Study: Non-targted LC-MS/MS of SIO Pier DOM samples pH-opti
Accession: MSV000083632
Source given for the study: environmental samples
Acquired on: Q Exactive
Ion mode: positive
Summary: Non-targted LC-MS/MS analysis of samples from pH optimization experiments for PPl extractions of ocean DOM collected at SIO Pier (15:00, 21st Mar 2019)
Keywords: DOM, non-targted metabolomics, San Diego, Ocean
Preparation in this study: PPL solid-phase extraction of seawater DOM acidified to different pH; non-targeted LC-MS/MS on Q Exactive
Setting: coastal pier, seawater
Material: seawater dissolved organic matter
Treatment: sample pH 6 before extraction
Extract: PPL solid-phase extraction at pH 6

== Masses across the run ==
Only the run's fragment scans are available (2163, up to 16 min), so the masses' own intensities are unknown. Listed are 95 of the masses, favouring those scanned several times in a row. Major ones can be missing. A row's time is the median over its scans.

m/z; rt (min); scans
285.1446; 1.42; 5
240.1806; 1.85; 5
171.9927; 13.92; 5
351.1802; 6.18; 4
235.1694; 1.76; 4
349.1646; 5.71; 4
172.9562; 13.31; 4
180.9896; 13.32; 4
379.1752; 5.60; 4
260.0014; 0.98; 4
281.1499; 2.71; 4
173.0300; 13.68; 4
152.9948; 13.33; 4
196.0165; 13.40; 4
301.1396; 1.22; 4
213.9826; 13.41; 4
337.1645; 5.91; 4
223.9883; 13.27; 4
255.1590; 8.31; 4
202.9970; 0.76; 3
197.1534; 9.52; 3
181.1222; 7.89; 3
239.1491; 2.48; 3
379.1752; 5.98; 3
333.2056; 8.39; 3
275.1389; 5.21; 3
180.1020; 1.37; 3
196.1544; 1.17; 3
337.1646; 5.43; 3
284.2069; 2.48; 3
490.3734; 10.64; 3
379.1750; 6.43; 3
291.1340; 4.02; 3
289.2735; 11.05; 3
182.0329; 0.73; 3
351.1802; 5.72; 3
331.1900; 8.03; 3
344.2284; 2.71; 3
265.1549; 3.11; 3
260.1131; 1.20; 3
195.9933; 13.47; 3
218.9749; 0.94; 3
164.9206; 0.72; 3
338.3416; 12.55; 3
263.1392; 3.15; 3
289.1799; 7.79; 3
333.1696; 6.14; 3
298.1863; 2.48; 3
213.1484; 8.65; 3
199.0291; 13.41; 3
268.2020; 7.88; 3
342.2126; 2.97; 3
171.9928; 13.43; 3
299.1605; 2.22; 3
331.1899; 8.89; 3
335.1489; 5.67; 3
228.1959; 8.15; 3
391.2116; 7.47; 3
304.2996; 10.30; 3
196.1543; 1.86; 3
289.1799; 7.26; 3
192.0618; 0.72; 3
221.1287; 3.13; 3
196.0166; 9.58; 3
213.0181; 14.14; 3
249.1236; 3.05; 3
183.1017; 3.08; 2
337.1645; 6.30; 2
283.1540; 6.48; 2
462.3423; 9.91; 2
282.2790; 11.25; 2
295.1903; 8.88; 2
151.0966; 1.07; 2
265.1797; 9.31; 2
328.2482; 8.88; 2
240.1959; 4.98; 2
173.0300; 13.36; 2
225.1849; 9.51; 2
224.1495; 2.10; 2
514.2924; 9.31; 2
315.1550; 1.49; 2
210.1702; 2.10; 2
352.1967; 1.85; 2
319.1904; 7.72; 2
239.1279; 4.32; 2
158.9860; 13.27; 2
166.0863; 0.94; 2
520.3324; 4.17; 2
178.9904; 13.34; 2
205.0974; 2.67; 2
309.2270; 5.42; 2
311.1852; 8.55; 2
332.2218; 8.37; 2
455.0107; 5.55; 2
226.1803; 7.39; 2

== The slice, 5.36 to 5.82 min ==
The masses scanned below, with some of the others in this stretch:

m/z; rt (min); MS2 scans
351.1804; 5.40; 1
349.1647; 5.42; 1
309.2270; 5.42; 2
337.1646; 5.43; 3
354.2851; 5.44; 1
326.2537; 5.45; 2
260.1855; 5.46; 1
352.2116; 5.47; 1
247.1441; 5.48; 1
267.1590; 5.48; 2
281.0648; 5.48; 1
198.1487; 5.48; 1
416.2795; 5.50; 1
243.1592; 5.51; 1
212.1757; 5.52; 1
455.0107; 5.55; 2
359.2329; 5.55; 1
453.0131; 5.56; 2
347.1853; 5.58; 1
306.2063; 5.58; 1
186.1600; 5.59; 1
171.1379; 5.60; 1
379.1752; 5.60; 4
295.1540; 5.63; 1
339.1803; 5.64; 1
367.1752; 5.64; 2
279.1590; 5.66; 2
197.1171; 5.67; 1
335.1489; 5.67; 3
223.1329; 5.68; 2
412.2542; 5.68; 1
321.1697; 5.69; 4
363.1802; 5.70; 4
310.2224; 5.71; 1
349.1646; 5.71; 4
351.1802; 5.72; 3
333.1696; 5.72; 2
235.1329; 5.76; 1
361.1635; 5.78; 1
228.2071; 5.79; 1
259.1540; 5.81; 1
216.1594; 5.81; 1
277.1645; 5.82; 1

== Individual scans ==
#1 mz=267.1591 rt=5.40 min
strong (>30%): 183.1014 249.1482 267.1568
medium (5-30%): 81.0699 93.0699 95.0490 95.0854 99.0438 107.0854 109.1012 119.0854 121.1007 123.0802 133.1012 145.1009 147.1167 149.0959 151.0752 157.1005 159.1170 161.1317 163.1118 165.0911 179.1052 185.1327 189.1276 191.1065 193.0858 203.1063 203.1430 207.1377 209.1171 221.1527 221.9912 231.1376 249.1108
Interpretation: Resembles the [M+H]+ spectrum of parthenolide (C=C1C(=O)OC2C1CCC(C)=CCCC1(C)OC21, m/z 249.1485); the precursor differs by +H2O. 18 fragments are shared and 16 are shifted. That gives C15H23O4+. The link is tentative.
Peaks:
  81.0699: C6H9+
  93.0699: C7H9+
  95.0854: C7H11+
  107.0854: C8H11+
  109.1012: C8H13+
  119.0854: C9H11+
  121.1007: C9H13+
  123.0802: C8H11O+
  133.1012: C10H13+
  145.1009: C11H13+
  147.1167: C11H15+
  149.0959: C10H13O+
  151.0752: C9H11O2+
  157.1005: C12H13+
  159.1170: C12H15+
  161.1317: C12H17+
  163.1118: C11H15O+
  165.0911: C10H13O2+
  185.1327: C14H17+
  189.1276: C13H17O+
  191.1065: C12H15O2+
  193.0858: C11H13O3+
  203.1063: C13H15O2+
  203.1430: C14H19O+
  207.1377: C13H19O2+
  209.1171: C12H17O3+
  221.1527: C14H21O2+
  231.1376: C15H19O2+
  249.1482: C15H21O3+
  267.1568: C15H23O4+ precursor

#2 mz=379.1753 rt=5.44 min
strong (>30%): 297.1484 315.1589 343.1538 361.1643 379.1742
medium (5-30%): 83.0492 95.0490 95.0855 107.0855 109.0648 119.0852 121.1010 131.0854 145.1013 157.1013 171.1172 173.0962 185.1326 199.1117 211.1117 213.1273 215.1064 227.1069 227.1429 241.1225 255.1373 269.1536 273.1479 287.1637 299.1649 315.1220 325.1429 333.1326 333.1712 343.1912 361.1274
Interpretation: Ion C20H27O7+, likely [M+H]+ of C20H26O7; structure open.
Peaks:
  83.0492: C5H7O+
  95.0490: C6H7O+
  95.0855: C7H11+
  107.0855: C8H11+
  109.0648: C7H9O+
  119.0852: C9H11+
  121.1010: C9H13+
  131.0854: C10H11+
  145.1013: C11H13+
  157.1013: C12H13+
  171.1172: C13H15+
  173.0962: C12H13O+
  185.1326: C14H17+
  199.1117: C14H15O+
  211.1117: C15H15O+
  213.1273: C15H17O+
  215.1064: C14H15O2+
  227.1069: C15H15O2+
  227.1429: C16H19O+
  241.1225: C16H17O2+
  255.1373: C17H19O2+
  269.1536: C18H21O2+
  273.1479: C17H21O3+
  287.1637: C18H23O3+
  297.1484: C19H21O3+
  315.1220: C18H19O5+
  315.1589: C19H23O4+
  325.1429: C20H21O4+
  333.1326: C18H21O6+
  343.1538: C20H23O5+
  361.1643: C20H25O6+
  379.1742: C20H27O7+ precursor

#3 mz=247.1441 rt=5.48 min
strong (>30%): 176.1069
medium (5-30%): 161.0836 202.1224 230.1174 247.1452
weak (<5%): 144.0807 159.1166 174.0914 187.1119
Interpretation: Ion formula C14H19N2O2+; adduct and structure open.
Peaks:
  144.0807: C10H10N+
  159.1166: C12H15+
  176.1069: C11H14NO+
  202.1224: C13H16NO+
  230.1174: C14H16NO2+
  247.1452: C14H19N2O2+ precursor

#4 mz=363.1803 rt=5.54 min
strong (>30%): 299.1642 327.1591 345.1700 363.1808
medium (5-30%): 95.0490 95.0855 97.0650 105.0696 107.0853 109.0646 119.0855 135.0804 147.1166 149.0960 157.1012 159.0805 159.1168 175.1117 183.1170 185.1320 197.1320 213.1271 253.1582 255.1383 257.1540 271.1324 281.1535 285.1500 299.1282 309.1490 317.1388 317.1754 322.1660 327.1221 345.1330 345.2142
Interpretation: Ion C20H27O6+, likely [M+H]+ of C20H26O6; structure open.
Peaks:
  95.0490: C6H7O+
  95.0855: C7H11+
  97.0650: C6H9O+
  105.0696: C8H9+
  107.0853: C8H11+
  109.0646: C7H9O+
  119.0855: C9H11+
  135.0804: C9H11O+
  147.1166: C11H15+
  149.0960: C10H13O+
  157.1012: C12H13+
  159.0805: C11H11O+
  159.1168: C12H15+
  175.1117: C12H15O+
  183.1170: C14H15+
  185.1320: C14H17+
  197.1320: C15H17+
  213.1271: C15H17O+
  253.1582: C18H21O+
  255.1383: C17H19O2+
  257.1540: C17H21O2+
  271.1324: C17H19O3+
  281.1535: C19H21O2+
  299.1282: C18H19O4+
  299.1642: C19H23O3+
  309.1490: C20H21O3+
  317.1388: C18H21O5+
  317.1754: C19H25O4+
  327.1591: C20H23O4+
  345.1700: C20H25O5+
  363.1808: C20H27O6+ precursor

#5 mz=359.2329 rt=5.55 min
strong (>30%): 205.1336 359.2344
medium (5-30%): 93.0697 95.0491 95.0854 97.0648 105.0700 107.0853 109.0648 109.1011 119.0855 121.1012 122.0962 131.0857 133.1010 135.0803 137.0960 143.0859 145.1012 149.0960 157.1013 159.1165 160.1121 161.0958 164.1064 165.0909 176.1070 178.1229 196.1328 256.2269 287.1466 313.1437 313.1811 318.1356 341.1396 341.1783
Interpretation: Ion C21H31N2O3+, likely [M+H]+ of C21H30N2O3; structure open.
Peaks:
  93.0697: C7H9+
  95.0491: C6H7O+
  95.0854: C7H11+
  97.0648: C6H9O+
  105.0700: C8H9+
  107.0853: C8H11+
  109.0648: C7H9O+
  109.1011: C8H13+
  119.0855: C9H11+
  121.1012: C9H13+
  122.0962: C8H12N+
  131.0857: C10H11+
  133.1010: C10H13+
  135.0803: C9H11O+
  137.0960: C9H13O+
  143.0859: C11H11+
  145.1012: C11H13+
  149.0960: C10H13O+
  157.1013: C12H13+
  159.1165: C12H15+
  160.1121: C11H14N+
  161.0958: C11H13O+
  164.1064: C10H14NO+
  165.0909: C10H13O2+
  176.1070: C11H14NO+
  178.1229: C11H16NO+
  196.1328: C11H18NO2+
  205.1336: C12H17N2O+
  359.2344: C21H31N2O3+ precursor

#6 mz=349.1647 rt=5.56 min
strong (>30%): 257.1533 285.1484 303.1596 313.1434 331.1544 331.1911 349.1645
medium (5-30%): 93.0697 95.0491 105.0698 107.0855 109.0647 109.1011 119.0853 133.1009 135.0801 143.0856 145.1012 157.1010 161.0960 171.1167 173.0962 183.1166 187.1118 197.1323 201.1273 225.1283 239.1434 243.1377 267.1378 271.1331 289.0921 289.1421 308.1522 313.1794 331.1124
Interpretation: Ion formula C19H25O6+; adduct and structure open.
Peaks:
  93.0697: C7H9+
  95.0491: C6H7O+
  105.0698: C8H9+
  107.0855: C8H11+
  109.0647: C7H9O+
  109.1011: C8H13+
  119.0853: C9H11+
  133.1009: C10H13+
  135.0801: C9H11O+
  143.0856: C11H11+
  145.1012: C11H13+
  157.1010: C12H13+
  161.0960: C11H13O+
  171.1167: C13H15+
  173.0962: C12H13O+
  183.1166: C14H15+
  187.1118: C13H15O+
  197.1323: C15H17+
  201.1273: C14H17O+
  239.1434: C17H19O+
  243.1377: C16H19O2+
  257.1533: C17H21O2+
  267.1378: C18H19O2+
  271.1331: C17H19O3+
  285.1484: C18H21O3+
  303.1596: C18H23O4+
  313.1434: C19H21O4+
  331.1544: C19H23O5+
  349.1645: C19H25O6+ precursor

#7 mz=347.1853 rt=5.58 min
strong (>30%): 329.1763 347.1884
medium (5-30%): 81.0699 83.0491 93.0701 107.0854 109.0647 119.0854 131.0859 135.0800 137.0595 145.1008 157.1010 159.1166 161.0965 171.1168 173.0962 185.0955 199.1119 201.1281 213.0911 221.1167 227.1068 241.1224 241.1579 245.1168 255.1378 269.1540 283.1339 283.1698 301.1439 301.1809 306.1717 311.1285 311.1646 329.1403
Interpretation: Neutral losses: 2 H2O to 311.1646, C2H6O to 301.1439, CH2O2 + H2O to 283.1698, C6H10O4 to 201.1281. Fragments with one fitting formula: 171.1168 C13H15+, 159.1166 C12H15+, 157.1010 C12H13+, 145.1008 C11H13+, 137.0595 C8H9O2+, 135.0800 C9H11O+, 131.0859 C10H11+, 119.0854 C9H11+, 109.0647 C7H9O+, 107.0854 C8H11+, 93.0701 C7H9+, 83.0491 C5H7O+, 81.0699 C6H9+.

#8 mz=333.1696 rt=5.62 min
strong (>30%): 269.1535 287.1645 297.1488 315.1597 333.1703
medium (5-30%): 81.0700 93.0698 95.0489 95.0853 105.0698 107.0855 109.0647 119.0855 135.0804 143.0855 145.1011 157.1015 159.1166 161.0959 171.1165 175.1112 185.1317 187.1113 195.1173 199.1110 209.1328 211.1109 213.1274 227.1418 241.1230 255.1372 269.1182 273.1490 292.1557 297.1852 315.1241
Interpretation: Ion formula C19H25O5+; adduct and structure open.
Peaks:
  81.0700: C6H9+
  93.0698: C7H9+
  95.0489: C6H7O+
  95.0853: C7H11+
  105.0698: C8H9+
  107.0855: C8H11+
  109.0647: C7H9O+
  119.0855: C9H11+
  135.0804: C9H11O+
  143.0855: C11H11+
  145.1011: C11H13+
  157.1015: C12H13+
  159.1166: C12H15+
  161.0959: C11H13O+
  171.1165: C13H15+
  175.1112: C12H15O+
  185.1317: C14H17+
  187.1113: C13H15O+
  195.1173: C15H15+
  199.1110: C14H15O+
  209.1328: C16H17+
  211.1109: C15H15O+
  213.1274: C15H17O+
  241.1230: C16H17O2+
  255.1372: C17H19O2+
  269.1535: C18H21O2+
  273.1490: C17H21O3+
  287.1645: C18H23O3+
  297.1488: C19H21O3+
  315.1597: C19H23O4+
  333.1703: C19H25O5+ precursor

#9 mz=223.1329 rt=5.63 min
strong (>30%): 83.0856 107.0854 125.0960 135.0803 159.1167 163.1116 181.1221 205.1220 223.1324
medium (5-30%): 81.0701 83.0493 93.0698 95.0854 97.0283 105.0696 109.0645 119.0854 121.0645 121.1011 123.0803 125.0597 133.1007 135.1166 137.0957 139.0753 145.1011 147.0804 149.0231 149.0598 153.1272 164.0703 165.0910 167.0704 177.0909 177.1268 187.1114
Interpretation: Ion formula C13H19O3+; adduct and structure open.
Peaks:
  81.0701: C6H9+
  83.0493: C5H7O+
  83.0856: C6H11+
  93.0698: C7H9+
  95.0854: C7H11+
  97.0283: C5H5O2+
  105.0696: C8H9+
  107.0854: C8H11+
  109.0645: C7H9O+
  119.0854: C9H11+
  121.0645: C8H9O+
  121.1011: C9H13+
  123.0803: C8H11O+
  125.0597: C7H9O2+
  125.0960: C8H13O+
  133.1007: C10H13+
  135.0803: C9H11O+
  135.1166: C10H15+
  137.0957: C9H13O+
  139.0753: C8H11O2+
  145.1011: C11H13+
  147.0804: C10H11O+
  149.0598: C9H9O2+
  153.1272: C10H17O+
  159.1167: C12H15+
  163.1116: C11H15O+
  165.0910: C10H13O2+
  167.0704: C9H11O3+
  177.0909: C11H13O2+
  177.1268: C12H17O+
  181.1221: C11H17O2+
  187.1114: C13H15O+
  205.1220: C13H17O2+
  223.1324: C13H19O3+ precursor

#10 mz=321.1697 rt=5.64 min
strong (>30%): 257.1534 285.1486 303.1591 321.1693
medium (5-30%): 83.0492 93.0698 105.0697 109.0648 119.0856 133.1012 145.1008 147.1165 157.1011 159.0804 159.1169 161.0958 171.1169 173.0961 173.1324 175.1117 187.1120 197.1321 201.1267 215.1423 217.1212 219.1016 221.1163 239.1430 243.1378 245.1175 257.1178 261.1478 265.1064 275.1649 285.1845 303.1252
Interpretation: Ion formula C18H25O5+; adduct and structure open.
Peaks:
  83.0492: C5H7O+
  93.0698: C7H9+
  105.0697: C8H9+
  109.0648: C7H9O+
  119.0856: C9H11+
  133.1012: C10H13+
  145.1008: C11H13+
  147.1165: C11H15+
  157.1011: C12H13+
  159.0804: C11H11O+
  159.1169: C12H15+
  161.0958: C11H13O+
  171.1169: C13H15+
  173.0961: C12H13O+
  173.1324: C13H17+
  175.1117: C12H15O+
  187.1120: C13H15O+
  197.1321: C15H17+
  201.1267: C14H17O+
  215.1423: C15H19O+
  217.1212: C14H17O2+
  219.1016: C13H15O3+
  221.1163: C13H17O3+
  239.1430: C17H19O+
  243.1378: C16H19O2+
  245.1175: C15H17O3+
  257.1178: C16H17O3+
  257.1534: C17H21O2+
  261.1478: C16H21O3+
  265.1064: C14H17O5+
  275.1649: C17H23O3+
  285.1486: C18H21O3+
  303.1591: C18H23O4+
  321.1693: C18H25O5+ precursor

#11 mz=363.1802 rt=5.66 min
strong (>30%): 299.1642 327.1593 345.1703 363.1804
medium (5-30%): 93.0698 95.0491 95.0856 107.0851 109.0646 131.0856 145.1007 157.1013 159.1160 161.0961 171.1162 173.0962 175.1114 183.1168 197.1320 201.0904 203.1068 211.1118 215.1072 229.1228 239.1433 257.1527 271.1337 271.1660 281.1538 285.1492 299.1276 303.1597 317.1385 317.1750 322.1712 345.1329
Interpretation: Ion C20H27O6+, likely [M+H]+ of C20H26O6; structure open.
Peaks:
  93.0698: C7H9+
  95.0491: C6H7O+
  95.0856: C7H11+
  107.0851: C8H11+
  109.0646: C7H9O+
  131.0856: C10H11+
  145.1007: C11H13+
  157.1013: C12H13+
  159.1160: C12H15+
  161.0961: C11H13O+
  171.1162: C13H15+
  173.0962: C12H13O+
  175.1114: C12H15O+
  183.1168: C14H15+
  197.1320: C15H17+
  201.0904: C13H13O2+
  203.1068: C13H15O2+
  211.1118: C15H15O+
  215.1072: C14H15O2+
  229.1228: C15H17O2+
  239.1433: C17H19O+
  257.1527: C17H21O2+
  281.1538: C19H21O2+
  285.1492: C18H21O3+
  299.1276: C18H19O4+
  299.1642: C19H23O3+
  303.1597: C18H23O4+
  317.1385: C18H21O5+
  317.1750: C19H25O4+
  327.1593: C20H23O4+
  345.1703: C20H25O5+
  363.1804: C20H27O6+ precursor

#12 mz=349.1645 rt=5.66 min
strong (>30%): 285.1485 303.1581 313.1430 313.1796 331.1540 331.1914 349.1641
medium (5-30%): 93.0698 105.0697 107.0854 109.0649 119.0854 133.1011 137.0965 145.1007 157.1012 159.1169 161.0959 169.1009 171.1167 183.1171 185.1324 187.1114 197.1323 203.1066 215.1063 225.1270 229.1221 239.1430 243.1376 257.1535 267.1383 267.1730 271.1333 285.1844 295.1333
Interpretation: Ion formula C19H25O6+; adduct and structure open.
Peaks:
  93.0698: C7H9+
  105.0697: C8H9+
  107.0854: C8H11+
  109.0649: C7H9O+
  119.0854: C9H11+
  133.1011: C10H13+
  137.0965: C9H13O+
  145.1007: C11H13+
  157.1012: C12H13+
  159.1169: C12H15+
  161.0959: C11H13O+
  169.1009: C13H13+
  171.1167: C13H15+
  183.1171: C14H15+
  185.1324: C14H17+
  187.1114: C13H15O+
  197.1323: C15H17+
  203.1066: C13H15O2+
  215.1063: C14H15O2+
  225.1270: C16H17O+
  229.1221: C15H17O2+
  239.1430: C17H19O+
  243.1376: C16H19O2+
  257.1535: C17H21O2+
  267.1383: C18H19O2+
  271.1333: C17H19O3+
  285.1485: C18H21O3+
  295.1333: C19H19O3+
  303.1581: C18H23O4+
  313.1430: C19H21O4+
  331.1540: C19H23O5+
  349.1641: C19H25O6+ precursor

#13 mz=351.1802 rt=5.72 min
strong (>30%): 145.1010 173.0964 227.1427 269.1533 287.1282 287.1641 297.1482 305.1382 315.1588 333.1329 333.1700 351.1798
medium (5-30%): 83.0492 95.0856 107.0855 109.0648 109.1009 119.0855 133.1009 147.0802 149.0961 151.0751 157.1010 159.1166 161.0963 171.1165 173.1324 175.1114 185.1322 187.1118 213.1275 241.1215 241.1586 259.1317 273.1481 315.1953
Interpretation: Ion C19H27O6+, likely [M+H]+ of C19H26O6; structure open.
Peaks:
  83.0492: C5H7O+
  95.0856: C7H11+
  107.0855: C8H11+
  109.0648: C7H9O+
  109.1009: C8H13+
  119.0855: C9H11+
  133.1009: C10H13+
  145.1010: C11H13+
  147.0802: C10H11O+
  149.0961: C10H13O+
  151.0751: C9H11O2+
  157.1010: C12H13+
  159.1166: C12H15+
  161.0963: C11H13O+
  171.1165: C13H15+
  173.0964: C12H13O+
  173.1324: C13H17+
  175.1114: C12H15O+
  185.1322: C14H17+
  187.1118: C13H15O+
  213.1275: C15H17O+
  227.1427: C16H19O+
  241.1215: C16H17O2+
  241.1586: C17H21O+
  259.1317: C16H19O3+
  269.1533: C18H21O2+
  273.1481: C17H21O3+
  287.1282: C17H19O4+
  287.1641: C18H23O3+
  297.1482: C19H21O3+
  305.1382: C17H21O5+
  315.1588: C19H23O4+
  333.1700: C19H25O5+
  351.1798: C19H27O6+ precursor

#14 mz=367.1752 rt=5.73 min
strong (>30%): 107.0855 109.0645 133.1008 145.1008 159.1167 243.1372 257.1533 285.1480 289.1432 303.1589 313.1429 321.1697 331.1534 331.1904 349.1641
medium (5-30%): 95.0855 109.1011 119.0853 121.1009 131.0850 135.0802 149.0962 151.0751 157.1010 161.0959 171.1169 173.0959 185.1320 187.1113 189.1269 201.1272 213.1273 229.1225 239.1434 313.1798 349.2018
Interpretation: Ion formula C19H27O7+; adduct and structure open.
Peaks:
  95.0855: C7H11+
  107.0855: C8H11+
  109.0645: C7H9O+
  109.1011: C8H13+
  119.0853: C9H11+
  121.1009: C9H13+
  131.0850: C10H11+
  133.1008: C10H13+
  135.0802: C9H11O+
  145.1008: C11H13+
  149.0962: C10H13O+
  151.0751: C9H11O2+
  157.1010: C12H13+
  159.1167: C12H15+
  161.0959: C11H13O+
  171.1169: C13H15+
  173.0959: C12H13O+
  185.1320: C14H17+
  187.1113: C13H15O+
  189.1269: C13H17O+
  201.1272: C14H17O+
  213.1273: C15H17O+
  229.1225: C15H17O2+
  239.1434: C17H19O+
  243.1372: C16H19O2+
  257.1533: C17H21O2+
  285.1480: C18H21O3+
  289.1432: C17H21O4+
  303.1589: C18H23O4+
  313.1429: C19H21O4+
  321.1697: C18H25O5+
  331.1534: C19H23O5+
  349.1641: C19H25O6+

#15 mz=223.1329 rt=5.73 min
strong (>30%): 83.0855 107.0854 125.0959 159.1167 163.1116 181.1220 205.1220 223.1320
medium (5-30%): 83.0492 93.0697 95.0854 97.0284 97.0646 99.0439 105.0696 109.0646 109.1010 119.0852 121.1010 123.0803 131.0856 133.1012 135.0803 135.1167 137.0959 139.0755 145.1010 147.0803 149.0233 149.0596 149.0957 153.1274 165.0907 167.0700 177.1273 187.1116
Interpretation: Ion formula C13H19O3+; adduct and structure open.
Peaks:
  83.0492: C5H7O+
  83.0855: C6H11+
  93.0697: C7H9+
  95.0854: C7H11+
  97.0284: C5H5O2+
  97.0646: C6H9O+
  99.0439: C5H7O2+
  105.0696: C8H9+
  107.0854: C8H11+
  109.0646: C7H9O+
  109.1010: C8H13+
  119.0852: C9H11+
  121.1010: C9H13+
  123.0803: C8H11O+
  125.0959: C8H13O+
  131.0856: C10H11+
  133.1012: C10H13+
  135.0803: C9H11O+
  135.1167: C10H15+
  137.0959: C9H13O+
  139.0755: C8H11O2+
  145.1010: C11H13+
  147.0803: C10H11O+
  149.0596: C9H9O2+
  149.0957: C10H13O+
  153.1274: C10H17O+
  159.1167: C12H15+
  163.1116: C11H15O+
  165.0907: C10H13O2+
  167.0700: C9H11O3+
  177.1273: C12H17O+
  181.1220: C11H17O2+
  187.1116: C13H15O+
  205.1220: C13H17O2+
  223.1320: C13H19O3+ precursor

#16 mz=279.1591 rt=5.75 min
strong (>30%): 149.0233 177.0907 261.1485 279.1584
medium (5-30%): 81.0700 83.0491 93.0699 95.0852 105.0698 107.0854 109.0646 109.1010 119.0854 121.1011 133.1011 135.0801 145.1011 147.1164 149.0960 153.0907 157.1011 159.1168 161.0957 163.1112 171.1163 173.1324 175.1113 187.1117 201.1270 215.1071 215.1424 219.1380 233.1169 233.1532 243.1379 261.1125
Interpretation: Ion C16H23O4+, likely [M+H]+ of C16H22O4; structure open.
Peaks:
  81.0700: C6H9+
  83.0491: C5H7O+
  93.0699: C7H9+
  95.0852: C7H11+
  105.0698: C8H9+
  107.0854: C8H11+
  109.0646: C7H9O+
  109.1010: C8H13+
  119.0854: C9H11+
  121.1011: C9H13+
  133.1011: C10H13+
  135.0801: C9H11O+
  145.1011: C11H13+
  147.1164: C11H15+
  149.0233: C8H5O3+
  149.0960: C10H13O+
  153.0907: C9H13O2+
  157.1011: C12H13+
  159.1168: C12H15+
  161.0957: C11H13O+
  163.1112: C11H15O+
  171.1163: C13H15+
  173.1324: C13H17+
  175.1113: C12H15O+
  177.0907: C11H13O2+
  187.1117: C13H15O+
  201.1270: C14H17O+
  215.1071: C14H15O2+
  215.1424: C15H19O+
  219.1380: C14H19O2+
  233.1169: C14H17O3+
  233.1532: C15H21O2+
  243.1379: C16H19O2+
  261.1485: C16H21O3+
  279.1584: C16H23O4+ precursor

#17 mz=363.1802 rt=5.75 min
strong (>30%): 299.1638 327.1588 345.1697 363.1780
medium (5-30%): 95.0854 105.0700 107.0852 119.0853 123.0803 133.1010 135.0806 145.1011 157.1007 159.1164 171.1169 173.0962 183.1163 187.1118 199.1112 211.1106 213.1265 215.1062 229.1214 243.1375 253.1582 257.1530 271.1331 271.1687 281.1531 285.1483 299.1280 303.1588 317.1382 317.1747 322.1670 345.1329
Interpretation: Ion C20H27O6+, likely [M+H]+ of C20H26O6; structure open.
Peaks:
  95.0854: C7H11+
  105.0700: C8H9+
  107.0852: C8H11+
  119.0853: C9H11+
  123.0803: C8H11O+
  133.1010: C10H13+
  135.0806: C9H11O+
  145.1011: C11H13+
  157.1007: C12H13+
  159.1164: C12H15+
  171.1169: C13H15+
  173.0962: C12H13O+
  183.1163: C14H15+
  187.1118: C13H15O+
  199.1112: C14H15O+
  211.1106: C15H15O+
  213.1265: C15H17O+
  215.1062: C14H15O2+
  229.1214: C15H17O2+
  243.1375: C16H19O2+
  253.1582: C18H21O+
  257.1530: C17H21O2+
  271.1331: C17H19O3+
  271.1687: C18H23O2+
  281.1531: C19H21O2+
  285.1483: C18H21O3+
  299.1280: C18H19O4+
  299.1638: C19H23O3+
  303.1588: C18H23O4+
  317.1382: C18H21O5+
  317.1747: C19H25O4+
  327.1588: C20H23O4+
  345.1697: C20H25O5+
  363.1780: C20H27O6+ precursor

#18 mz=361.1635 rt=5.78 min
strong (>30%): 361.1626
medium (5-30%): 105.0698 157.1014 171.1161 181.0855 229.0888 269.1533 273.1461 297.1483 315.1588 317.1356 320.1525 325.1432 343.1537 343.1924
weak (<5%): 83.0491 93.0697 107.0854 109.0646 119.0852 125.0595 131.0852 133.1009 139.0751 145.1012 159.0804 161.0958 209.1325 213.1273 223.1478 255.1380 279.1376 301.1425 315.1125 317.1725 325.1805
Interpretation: Tentative composition C18H26NaO6+.
Peaks:
  83.0491: C5H7O+
  93.0697: C7H9+
  105.0698: C8H9+
  107.0854: C8H11+
  109.0646: C7H9O+
  119.0852: C9H11+
  125.0595: C7H9O2+
  131.0852: C10H11+
  133.1009: C10H13+
  139.0751: C8H11O2+
  145.1012: C11H13+
  157.1014: C12H13+
  159.0804: C11H11O+
  161.0958: C11H13O+
  171.1161: C13H15+
  181.0855: C10H13O3+
  209.1325: C16H17+
  213.1273: C15H17O+
  223.1478: C17H19+
  255.1380: C17H19O2+
  269.1533: C18H21O2+
  273.1461: C15H22NaO3+
  301.1425: C18H21O4+
  317.1356: C16H22NaO5+
  317.1725: C17H26NaO4+
  361.1626: C18H26NaO6+ precursor

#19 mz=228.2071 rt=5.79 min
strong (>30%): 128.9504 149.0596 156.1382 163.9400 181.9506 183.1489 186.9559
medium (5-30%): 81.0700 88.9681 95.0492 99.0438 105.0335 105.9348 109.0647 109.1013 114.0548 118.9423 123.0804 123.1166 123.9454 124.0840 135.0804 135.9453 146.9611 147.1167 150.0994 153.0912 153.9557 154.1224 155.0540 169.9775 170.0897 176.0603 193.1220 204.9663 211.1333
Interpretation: Tentative composition C12H26N3O+. This spectrum alone may not be enough to confirm it. Much of the strong signal is not assigned to this ion.

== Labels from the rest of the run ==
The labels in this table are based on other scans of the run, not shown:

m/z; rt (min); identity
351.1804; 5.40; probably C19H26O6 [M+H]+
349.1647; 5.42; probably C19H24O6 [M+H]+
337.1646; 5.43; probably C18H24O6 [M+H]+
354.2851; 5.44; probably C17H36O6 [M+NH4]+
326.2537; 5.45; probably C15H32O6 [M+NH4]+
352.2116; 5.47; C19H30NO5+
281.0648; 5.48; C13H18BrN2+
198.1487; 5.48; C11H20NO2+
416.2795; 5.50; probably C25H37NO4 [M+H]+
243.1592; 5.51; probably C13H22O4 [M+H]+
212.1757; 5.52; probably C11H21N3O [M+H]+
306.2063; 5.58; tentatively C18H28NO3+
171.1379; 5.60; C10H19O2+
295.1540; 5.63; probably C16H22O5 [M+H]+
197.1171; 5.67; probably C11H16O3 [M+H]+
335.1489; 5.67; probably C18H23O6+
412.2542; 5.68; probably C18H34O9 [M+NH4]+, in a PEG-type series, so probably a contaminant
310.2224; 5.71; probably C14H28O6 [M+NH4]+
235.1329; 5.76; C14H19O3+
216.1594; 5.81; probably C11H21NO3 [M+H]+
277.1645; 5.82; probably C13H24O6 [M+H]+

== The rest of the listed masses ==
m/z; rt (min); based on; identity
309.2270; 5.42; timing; probably [M+H]+ of the molecule that gives 326.2537 (C15H32O6)
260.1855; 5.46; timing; probably [M+NH4]+ of the molecule that gives 243.1592 (C13H22O4)
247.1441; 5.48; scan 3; C14H19N2O2+
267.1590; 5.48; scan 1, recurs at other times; C15H23O4+ (perhaps background, or a peak's tail)
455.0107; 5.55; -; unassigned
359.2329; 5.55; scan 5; probably C21H30N2O3 [M+H]+
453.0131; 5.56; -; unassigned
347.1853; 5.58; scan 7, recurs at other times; unassigned (perhaps background, or a peak's tail)
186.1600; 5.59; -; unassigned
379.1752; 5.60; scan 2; probably C20H26O7 [M+H]+
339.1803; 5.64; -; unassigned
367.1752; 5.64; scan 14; C19H27O7+
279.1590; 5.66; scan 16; probably C16H22O4 [M+H]+
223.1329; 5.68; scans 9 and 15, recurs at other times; C13H19O3+ (perhaps background, or a peak's tail)
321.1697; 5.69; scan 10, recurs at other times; C18H25O5+ (perhaps background, or a peak's tail)
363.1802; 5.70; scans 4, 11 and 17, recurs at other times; probably C20H26O6 [M+H]+ (perhaps background, or a peak's tail)
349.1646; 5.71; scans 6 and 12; C19H25O6+
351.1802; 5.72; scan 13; probably C19H26O6 [M+H]+
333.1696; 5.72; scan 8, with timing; probably [M+H-H2O]+ of the molecule that gives 351.1802 (C19H26O6)
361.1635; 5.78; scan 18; tentatively C18H26NaO6+
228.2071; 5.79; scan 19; tentatively C12H26N3O+ (the spectrum may be mixed)
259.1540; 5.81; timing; probably [M+H-H2O]+ of the molecule that gives 277.1645 (C13H24O6)

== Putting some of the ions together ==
- At 5.45 min, 2 masses probably come from one molecule, C15H32O6: 326.2537 [M+NH4]+ and 309.2270 [M+H]+.
- At 5.51 min, 2 masses probably come from one molecule, C13H22O4: 243.1592 [M+H]+ and 260.1855 [M+NH4]+.
- At 5.72 min, 2 masses probably come from one molecule, C19H26O6: 351.1802 [M+H]+ and 333.1696 [M+H-H2O]+.
- At 5.82 min, 2 masses probably come from one molecule, C13H24O6: 277.1645 [M+H]+ and 259.1540 [M+H-H2O]+.